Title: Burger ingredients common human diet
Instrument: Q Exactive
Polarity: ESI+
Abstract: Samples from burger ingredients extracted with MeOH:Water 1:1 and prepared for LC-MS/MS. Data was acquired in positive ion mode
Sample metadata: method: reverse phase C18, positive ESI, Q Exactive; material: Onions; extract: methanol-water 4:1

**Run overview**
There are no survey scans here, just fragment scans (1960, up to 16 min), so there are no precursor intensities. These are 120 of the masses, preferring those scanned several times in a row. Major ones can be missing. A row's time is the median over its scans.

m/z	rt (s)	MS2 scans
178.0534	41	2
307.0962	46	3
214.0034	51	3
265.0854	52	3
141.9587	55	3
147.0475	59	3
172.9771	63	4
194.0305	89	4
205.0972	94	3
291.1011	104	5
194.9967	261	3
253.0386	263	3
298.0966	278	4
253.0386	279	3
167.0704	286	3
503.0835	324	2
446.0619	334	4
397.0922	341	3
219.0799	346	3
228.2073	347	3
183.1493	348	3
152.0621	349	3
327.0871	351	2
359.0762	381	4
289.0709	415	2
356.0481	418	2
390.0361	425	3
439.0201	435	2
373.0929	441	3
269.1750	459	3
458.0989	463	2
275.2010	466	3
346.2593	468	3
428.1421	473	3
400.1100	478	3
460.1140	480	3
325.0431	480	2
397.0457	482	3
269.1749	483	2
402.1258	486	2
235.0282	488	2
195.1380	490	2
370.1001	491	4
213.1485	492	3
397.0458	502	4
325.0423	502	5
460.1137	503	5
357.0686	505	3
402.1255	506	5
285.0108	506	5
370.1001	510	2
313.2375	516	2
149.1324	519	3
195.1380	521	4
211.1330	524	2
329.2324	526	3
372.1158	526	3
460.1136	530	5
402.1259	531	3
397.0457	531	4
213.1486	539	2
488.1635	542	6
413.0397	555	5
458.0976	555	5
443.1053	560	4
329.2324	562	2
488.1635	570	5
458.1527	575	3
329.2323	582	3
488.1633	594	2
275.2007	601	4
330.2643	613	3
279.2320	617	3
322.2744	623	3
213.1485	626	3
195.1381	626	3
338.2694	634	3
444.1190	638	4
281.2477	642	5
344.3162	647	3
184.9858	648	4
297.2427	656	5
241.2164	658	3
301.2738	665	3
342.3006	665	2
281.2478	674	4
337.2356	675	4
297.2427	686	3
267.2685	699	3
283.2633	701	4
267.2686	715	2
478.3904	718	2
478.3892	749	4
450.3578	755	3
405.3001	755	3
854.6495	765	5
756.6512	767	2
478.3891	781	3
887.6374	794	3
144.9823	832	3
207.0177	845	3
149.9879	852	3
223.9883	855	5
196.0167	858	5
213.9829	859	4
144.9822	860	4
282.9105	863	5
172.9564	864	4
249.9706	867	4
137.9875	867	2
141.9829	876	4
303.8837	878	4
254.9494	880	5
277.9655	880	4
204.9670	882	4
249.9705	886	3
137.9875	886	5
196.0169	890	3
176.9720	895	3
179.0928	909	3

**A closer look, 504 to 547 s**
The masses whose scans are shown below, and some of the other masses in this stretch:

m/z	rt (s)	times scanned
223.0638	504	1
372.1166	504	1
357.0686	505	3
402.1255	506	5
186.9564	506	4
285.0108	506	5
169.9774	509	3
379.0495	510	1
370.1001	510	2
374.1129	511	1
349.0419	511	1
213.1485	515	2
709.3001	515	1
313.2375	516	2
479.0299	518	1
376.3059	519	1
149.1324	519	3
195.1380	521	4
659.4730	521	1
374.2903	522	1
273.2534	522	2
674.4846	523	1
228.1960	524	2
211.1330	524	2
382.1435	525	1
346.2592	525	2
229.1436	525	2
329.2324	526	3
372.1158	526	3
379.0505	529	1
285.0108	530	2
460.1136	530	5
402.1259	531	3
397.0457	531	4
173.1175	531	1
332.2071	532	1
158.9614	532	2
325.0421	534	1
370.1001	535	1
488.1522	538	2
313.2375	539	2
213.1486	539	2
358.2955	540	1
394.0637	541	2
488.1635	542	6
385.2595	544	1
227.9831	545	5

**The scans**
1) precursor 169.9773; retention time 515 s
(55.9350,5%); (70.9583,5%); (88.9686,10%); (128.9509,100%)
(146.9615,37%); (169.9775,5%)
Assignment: Likely inorganic or metal-containing ion. Confidence 0.80.

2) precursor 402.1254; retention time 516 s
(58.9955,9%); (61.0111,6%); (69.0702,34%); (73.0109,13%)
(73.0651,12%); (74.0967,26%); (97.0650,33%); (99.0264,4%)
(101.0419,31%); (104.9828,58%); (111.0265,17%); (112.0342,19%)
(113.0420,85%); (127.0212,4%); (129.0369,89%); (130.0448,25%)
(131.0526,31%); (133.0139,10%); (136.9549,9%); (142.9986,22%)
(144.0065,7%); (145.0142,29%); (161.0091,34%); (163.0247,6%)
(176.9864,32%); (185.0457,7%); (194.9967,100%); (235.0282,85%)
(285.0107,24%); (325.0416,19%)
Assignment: Small ions: 97.0650 C6H9O+, 74.0967 C4H12N+, 73.0651 C4H9O+, 69.0702 C5H9+.

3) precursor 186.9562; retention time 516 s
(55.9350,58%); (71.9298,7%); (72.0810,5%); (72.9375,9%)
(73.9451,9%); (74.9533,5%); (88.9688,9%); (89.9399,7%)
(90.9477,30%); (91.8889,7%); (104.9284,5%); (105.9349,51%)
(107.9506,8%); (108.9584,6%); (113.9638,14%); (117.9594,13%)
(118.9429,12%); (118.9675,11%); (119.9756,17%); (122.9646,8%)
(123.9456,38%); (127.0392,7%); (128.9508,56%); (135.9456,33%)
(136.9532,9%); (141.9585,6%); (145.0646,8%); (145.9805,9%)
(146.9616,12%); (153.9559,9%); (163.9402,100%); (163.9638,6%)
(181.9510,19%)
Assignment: Likely inorganic or metal-containing ion. Confidence 0.80.

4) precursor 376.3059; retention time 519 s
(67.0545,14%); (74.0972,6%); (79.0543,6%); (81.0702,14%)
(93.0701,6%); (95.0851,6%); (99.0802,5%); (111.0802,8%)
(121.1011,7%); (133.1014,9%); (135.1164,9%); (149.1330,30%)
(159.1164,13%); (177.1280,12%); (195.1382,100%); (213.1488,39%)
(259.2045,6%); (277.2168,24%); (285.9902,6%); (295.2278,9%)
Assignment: Ion formula probably C20H42NO5+. Confidence 0.89.
Ranked candidates for C20H38O5 [M+NH4]+: 11,13-dimethoxy-12-hydroxy-9-octadecenoic acid, CCCCCC(OC)C(O)C(C=CCCCCCCCC(=O)O)OC 6%; 9,12-dimethoxy-13-hydroxy-10-octadecenoic acid, CCCCCC(O)C(C=CC(CCCCCCCC(=O)O)OC)OC 4%; other 90%

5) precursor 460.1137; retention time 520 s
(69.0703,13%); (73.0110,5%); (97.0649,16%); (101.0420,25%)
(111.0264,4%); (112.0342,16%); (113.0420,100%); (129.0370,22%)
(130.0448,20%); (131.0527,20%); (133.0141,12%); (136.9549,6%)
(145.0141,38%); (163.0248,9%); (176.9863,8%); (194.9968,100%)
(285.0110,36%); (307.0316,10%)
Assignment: Small ions: 97.0649 C6H9O+, 69.0703 C5H9+.

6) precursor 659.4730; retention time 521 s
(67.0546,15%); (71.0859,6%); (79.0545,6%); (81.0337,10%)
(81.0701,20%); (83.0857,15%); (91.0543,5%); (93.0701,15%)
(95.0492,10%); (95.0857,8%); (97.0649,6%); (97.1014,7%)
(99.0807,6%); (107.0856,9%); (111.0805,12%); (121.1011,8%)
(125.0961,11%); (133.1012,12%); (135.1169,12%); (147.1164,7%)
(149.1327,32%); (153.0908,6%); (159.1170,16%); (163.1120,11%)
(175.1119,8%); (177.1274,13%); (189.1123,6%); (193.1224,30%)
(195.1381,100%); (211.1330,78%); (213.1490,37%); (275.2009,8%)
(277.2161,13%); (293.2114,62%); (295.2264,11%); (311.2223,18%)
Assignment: Ranked ion formulas (unconfirmed): C36H67O10+ 0.83. Top candidate: [M+H]+ of C36H66O10. Small ions: 159.1170 C12H15+, 149.1327 C11H17+, 93.0701 C7H9+, 81.0701 C6H9+, 67.0546 C5H7+.

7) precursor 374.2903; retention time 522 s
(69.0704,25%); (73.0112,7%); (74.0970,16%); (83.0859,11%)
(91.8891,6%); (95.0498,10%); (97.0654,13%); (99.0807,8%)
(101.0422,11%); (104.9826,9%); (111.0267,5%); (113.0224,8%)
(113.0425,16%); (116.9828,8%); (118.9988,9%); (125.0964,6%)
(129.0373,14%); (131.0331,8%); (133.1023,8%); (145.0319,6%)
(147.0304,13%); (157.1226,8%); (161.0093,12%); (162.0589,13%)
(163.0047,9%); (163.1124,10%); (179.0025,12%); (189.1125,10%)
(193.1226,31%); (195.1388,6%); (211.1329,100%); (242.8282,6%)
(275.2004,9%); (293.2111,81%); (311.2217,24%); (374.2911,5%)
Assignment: Likely formula C20H36O5 ([M+NH4]+, ion C20H40NO5+). Confidence 0.70.

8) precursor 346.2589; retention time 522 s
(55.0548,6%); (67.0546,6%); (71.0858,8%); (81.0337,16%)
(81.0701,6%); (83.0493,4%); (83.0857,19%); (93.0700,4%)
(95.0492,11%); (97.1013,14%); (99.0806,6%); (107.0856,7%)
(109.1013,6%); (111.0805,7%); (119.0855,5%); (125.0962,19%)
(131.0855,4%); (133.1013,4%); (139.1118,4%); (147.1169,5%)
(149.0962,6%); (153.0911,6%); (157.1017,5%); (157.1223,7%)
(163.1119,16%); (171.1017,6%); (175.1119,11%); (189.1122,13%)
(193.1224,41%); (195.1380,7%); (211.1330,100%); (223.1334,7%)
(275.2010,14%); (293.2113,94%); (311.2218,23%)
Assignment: Likely formula C18H32O5 ([M+NH4]+, ion C18H36NO5+). Confidence 0.97.

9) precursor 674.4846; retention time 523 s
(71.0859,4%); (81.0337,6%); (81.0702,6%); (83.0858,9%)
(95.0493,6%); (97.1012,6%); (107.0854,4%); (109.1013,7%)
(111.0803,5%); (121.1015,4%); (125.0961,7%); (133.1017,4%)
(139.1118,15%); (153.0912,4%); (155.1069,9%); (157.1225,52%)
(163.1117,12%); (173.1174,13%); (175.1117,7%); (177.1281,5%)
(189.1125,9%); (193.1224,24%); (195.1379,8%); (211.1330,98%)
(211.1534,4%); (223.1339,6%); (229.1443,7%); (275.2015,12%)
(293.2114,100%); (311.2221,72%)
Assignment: Elutes with scan 8, and the two masses fit one molecule, C18H32O5, as [M+NH4]+ there and [2M+NH4]+ here. So this ion is probably C36H68NO10+.

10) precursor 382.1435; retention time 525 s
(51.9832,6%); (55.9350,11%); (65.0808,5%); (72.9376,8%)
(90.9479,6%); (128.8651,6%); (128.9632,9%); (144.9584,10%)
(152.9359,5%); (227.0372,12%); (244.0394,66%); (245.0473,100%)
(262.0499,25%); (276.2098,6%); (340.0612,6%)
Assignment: Reads as iron adduct ion (FeC18H30O5+). Confidence 0.52.

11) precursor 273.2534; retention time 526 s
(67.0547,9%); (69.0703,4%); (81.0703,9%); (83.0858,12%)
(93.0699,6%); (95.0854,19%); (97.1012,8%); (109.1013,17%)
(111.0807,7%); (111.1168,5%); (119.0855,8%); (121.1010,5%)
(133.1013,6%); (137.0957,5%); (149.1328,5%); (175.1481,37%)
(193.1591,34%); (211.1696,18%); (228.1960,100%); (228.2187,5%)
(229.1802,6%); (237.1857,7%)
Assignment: Ranked ion formulas (unconfirmed): C15H33N2O2+ 0.09. Neutral losses: C2H7N to 228.1960. Small ions: 109.1013 C8H13+, 97.1012 C7H13+, 95.0854 C7H11+, 83.0858 C6H11+, 67.0547 C5H7+.

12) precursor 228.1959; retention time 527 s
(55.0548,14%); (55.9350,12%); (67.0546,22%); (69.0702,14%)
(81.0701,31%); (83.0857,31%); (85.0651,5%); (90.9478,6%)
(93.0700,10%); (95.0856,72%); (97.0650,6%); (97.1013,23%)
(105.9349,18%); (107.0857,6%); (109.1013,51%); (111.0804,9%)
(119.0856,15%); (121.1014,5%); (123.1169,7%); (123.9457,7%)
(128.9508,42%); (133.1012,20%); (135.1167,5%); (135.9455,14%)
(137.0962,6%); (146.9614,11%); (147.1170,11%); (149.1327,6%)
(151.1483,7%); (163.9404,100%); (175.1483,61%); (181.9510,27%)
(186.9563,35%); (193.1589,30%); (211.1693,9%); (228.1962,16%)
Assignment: The ion is C13H26NO2+. Confidence 1.00.

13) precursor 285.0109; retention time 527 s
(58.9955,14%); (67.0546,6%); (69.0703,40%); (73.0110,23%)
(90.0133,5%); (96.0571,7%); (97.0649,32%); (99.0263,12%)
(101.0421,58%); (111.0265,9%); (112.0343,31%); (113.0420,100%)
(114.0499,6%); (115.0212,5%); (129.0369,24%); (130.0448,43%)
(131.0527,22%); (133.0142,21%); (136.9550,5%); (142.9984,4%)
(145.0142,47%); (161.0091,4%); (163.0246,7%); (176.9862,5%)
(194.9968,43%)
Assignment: Ranked ion formulas (unconfirmed): C9H9N4O3S2+ 0.11. Small ions: 69.0703 C5H9+, 67.0546 C5H7+.

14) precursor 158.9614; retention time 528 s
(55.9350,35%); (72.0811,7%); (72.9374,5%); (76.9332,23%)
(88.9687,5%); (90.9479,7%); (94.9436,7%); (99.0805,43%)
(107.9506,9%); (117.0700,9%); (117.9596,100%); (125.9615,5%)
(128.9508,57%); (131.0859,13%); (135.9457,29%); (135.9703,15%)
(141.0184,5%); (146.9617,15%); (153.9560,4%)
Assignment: Likely salt cluster ion. Confidence 0.80.

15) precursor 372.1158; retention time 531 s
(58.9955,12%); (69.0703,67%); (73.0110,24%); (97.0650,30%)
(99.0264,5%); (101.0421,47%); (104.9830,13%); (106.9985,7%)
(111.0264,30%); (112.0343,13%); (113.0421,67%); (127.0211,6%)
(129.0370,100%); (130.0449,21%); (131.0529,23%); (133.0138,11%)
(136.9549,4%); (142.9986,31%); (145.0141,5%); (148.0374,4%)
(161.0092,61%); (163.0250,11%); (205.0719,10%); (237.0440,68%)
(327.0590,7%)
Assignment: Ion formula probably C20H19O7+. What was isolated is the M+1 isotope of that ion.

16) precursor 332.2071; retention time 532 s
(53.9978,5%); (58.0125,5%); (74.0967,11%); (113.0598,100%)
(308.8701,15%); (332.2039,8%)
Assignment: Ion formula probably C16H30NO6+. Confidence 0.55.

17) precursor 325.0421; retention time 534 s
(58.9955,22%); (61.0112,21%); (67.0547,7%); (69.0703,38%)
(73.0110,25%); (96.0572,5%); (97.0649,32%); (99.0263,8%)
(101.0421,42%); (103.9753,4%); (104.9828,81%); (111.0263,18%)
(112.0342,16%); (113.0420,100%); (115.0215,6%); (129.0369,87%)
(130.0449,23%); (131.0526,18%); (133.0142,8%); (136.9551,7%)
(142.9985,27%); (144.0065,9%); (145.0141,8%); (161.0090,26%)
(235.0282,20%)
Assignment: Ranked ion formulas (unconfirmed): C12H13N4O3S2+ 0.23. Small ions: 97.0649 C6H9O+, 69.0703 C5H9+, 67.0547 C5H7+.

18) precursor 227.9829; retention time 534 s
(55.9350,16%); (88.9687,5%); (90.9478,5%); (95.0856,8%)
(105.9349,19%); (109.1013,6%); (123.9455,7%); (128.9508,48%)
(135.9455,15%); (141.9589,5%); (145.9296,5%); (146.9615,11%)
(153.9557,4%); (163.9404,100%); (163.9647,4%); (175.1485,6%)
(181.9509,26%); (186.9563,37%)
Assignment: Likely inorganic or metal-containing ion. Confidence 0.80.

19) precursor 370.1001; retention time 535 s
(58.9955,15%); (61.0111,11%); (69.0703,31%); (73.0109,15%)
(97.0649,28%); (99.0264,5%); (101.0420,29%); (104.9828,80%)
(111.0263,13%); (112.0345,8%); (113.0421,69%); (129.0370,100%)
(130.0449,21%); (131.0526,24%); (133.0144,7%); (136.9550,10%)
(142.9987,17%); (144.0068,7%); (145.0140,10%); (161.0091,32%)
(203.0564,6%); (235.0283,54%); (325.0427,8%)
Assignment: Small ions: 97.0649 C6H9O+, 69.0703 C5H9+.

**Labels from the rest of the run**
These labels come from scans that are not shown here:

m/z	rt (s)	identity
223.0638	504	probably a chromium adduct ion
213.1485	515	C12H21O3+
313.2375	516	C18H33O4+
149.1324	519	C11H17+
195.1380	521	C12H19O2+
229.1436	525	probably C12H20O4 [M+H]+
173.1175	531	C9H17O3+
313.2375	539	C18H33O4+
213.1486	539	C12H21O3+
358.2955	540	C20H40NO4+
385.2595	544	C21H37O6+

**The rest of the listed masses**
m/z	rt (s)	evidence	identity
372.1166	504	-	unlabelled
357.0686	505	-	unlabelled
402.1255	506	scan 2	unlabelled
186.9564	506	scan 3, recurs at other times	probably an inorganic or metal-containing ion (perhaps background, or a peak's tail)
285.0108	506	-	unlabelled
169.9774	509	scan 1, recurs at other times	probably an inorganic or metal-containing ion (perhaps background, or a peak's tail)
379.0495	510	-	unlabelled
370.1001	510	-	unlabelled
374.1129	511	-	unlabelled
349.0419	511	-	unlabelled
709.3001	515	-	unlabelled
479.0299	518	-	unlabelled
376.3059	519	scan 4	tentatively C20H42NO5+
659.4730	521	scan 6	unlabelled
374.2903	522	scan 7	probably C20H36O5 [M+NH4]+
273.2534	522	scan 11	unlabelled
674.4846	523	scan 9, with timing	probably [2M+NH4]+ of the molecule that gives 346.2592 (C18H32O5)
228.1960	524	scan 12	C13H26NO2+
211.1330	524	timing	probably [M+H-H2O]+ of the molecule that gives 229.1436 (C12H20O4)
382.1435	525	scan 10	probably an iron adduct ion
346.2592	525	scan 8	probably C18H32O5 [M+NH4]+
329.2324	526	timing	probably [M+H]+ of the molecule that gives 346.2592 (C18H32O5)
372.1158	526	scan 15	perhaps an isotope peak of C20H19O7+
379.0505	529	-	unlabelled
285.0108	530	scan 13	unlabelled
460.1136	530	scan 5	unlabelled
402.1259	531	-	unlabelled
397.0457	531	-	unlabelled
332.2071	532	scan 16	tentatively C16H30NO6+
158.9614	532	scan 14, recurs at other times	probably a salt cluster ion (perhaps background, or a peak's tail)
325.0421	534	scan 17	unlabelled
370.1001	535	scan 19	unlabelled
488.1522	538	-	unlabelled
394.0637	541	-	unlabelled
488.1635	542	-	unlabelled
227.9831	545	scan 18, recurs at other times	probably an inorganic or metal-containing ion (perhaps background, or a peak's tail)

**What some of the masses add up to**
- At 525 s, 3 masses probably come from one molecule, C18H32O5: 346.2592 [M+NH4]+, 329.2324 [M+H]+ and 674.4846 [2M+NH4]+.
- At 525 s, 2 masses probably come from one molecule, C12H20O4: 229.1436 [M+H]+ and 211.1330 [M+H-H2O]+.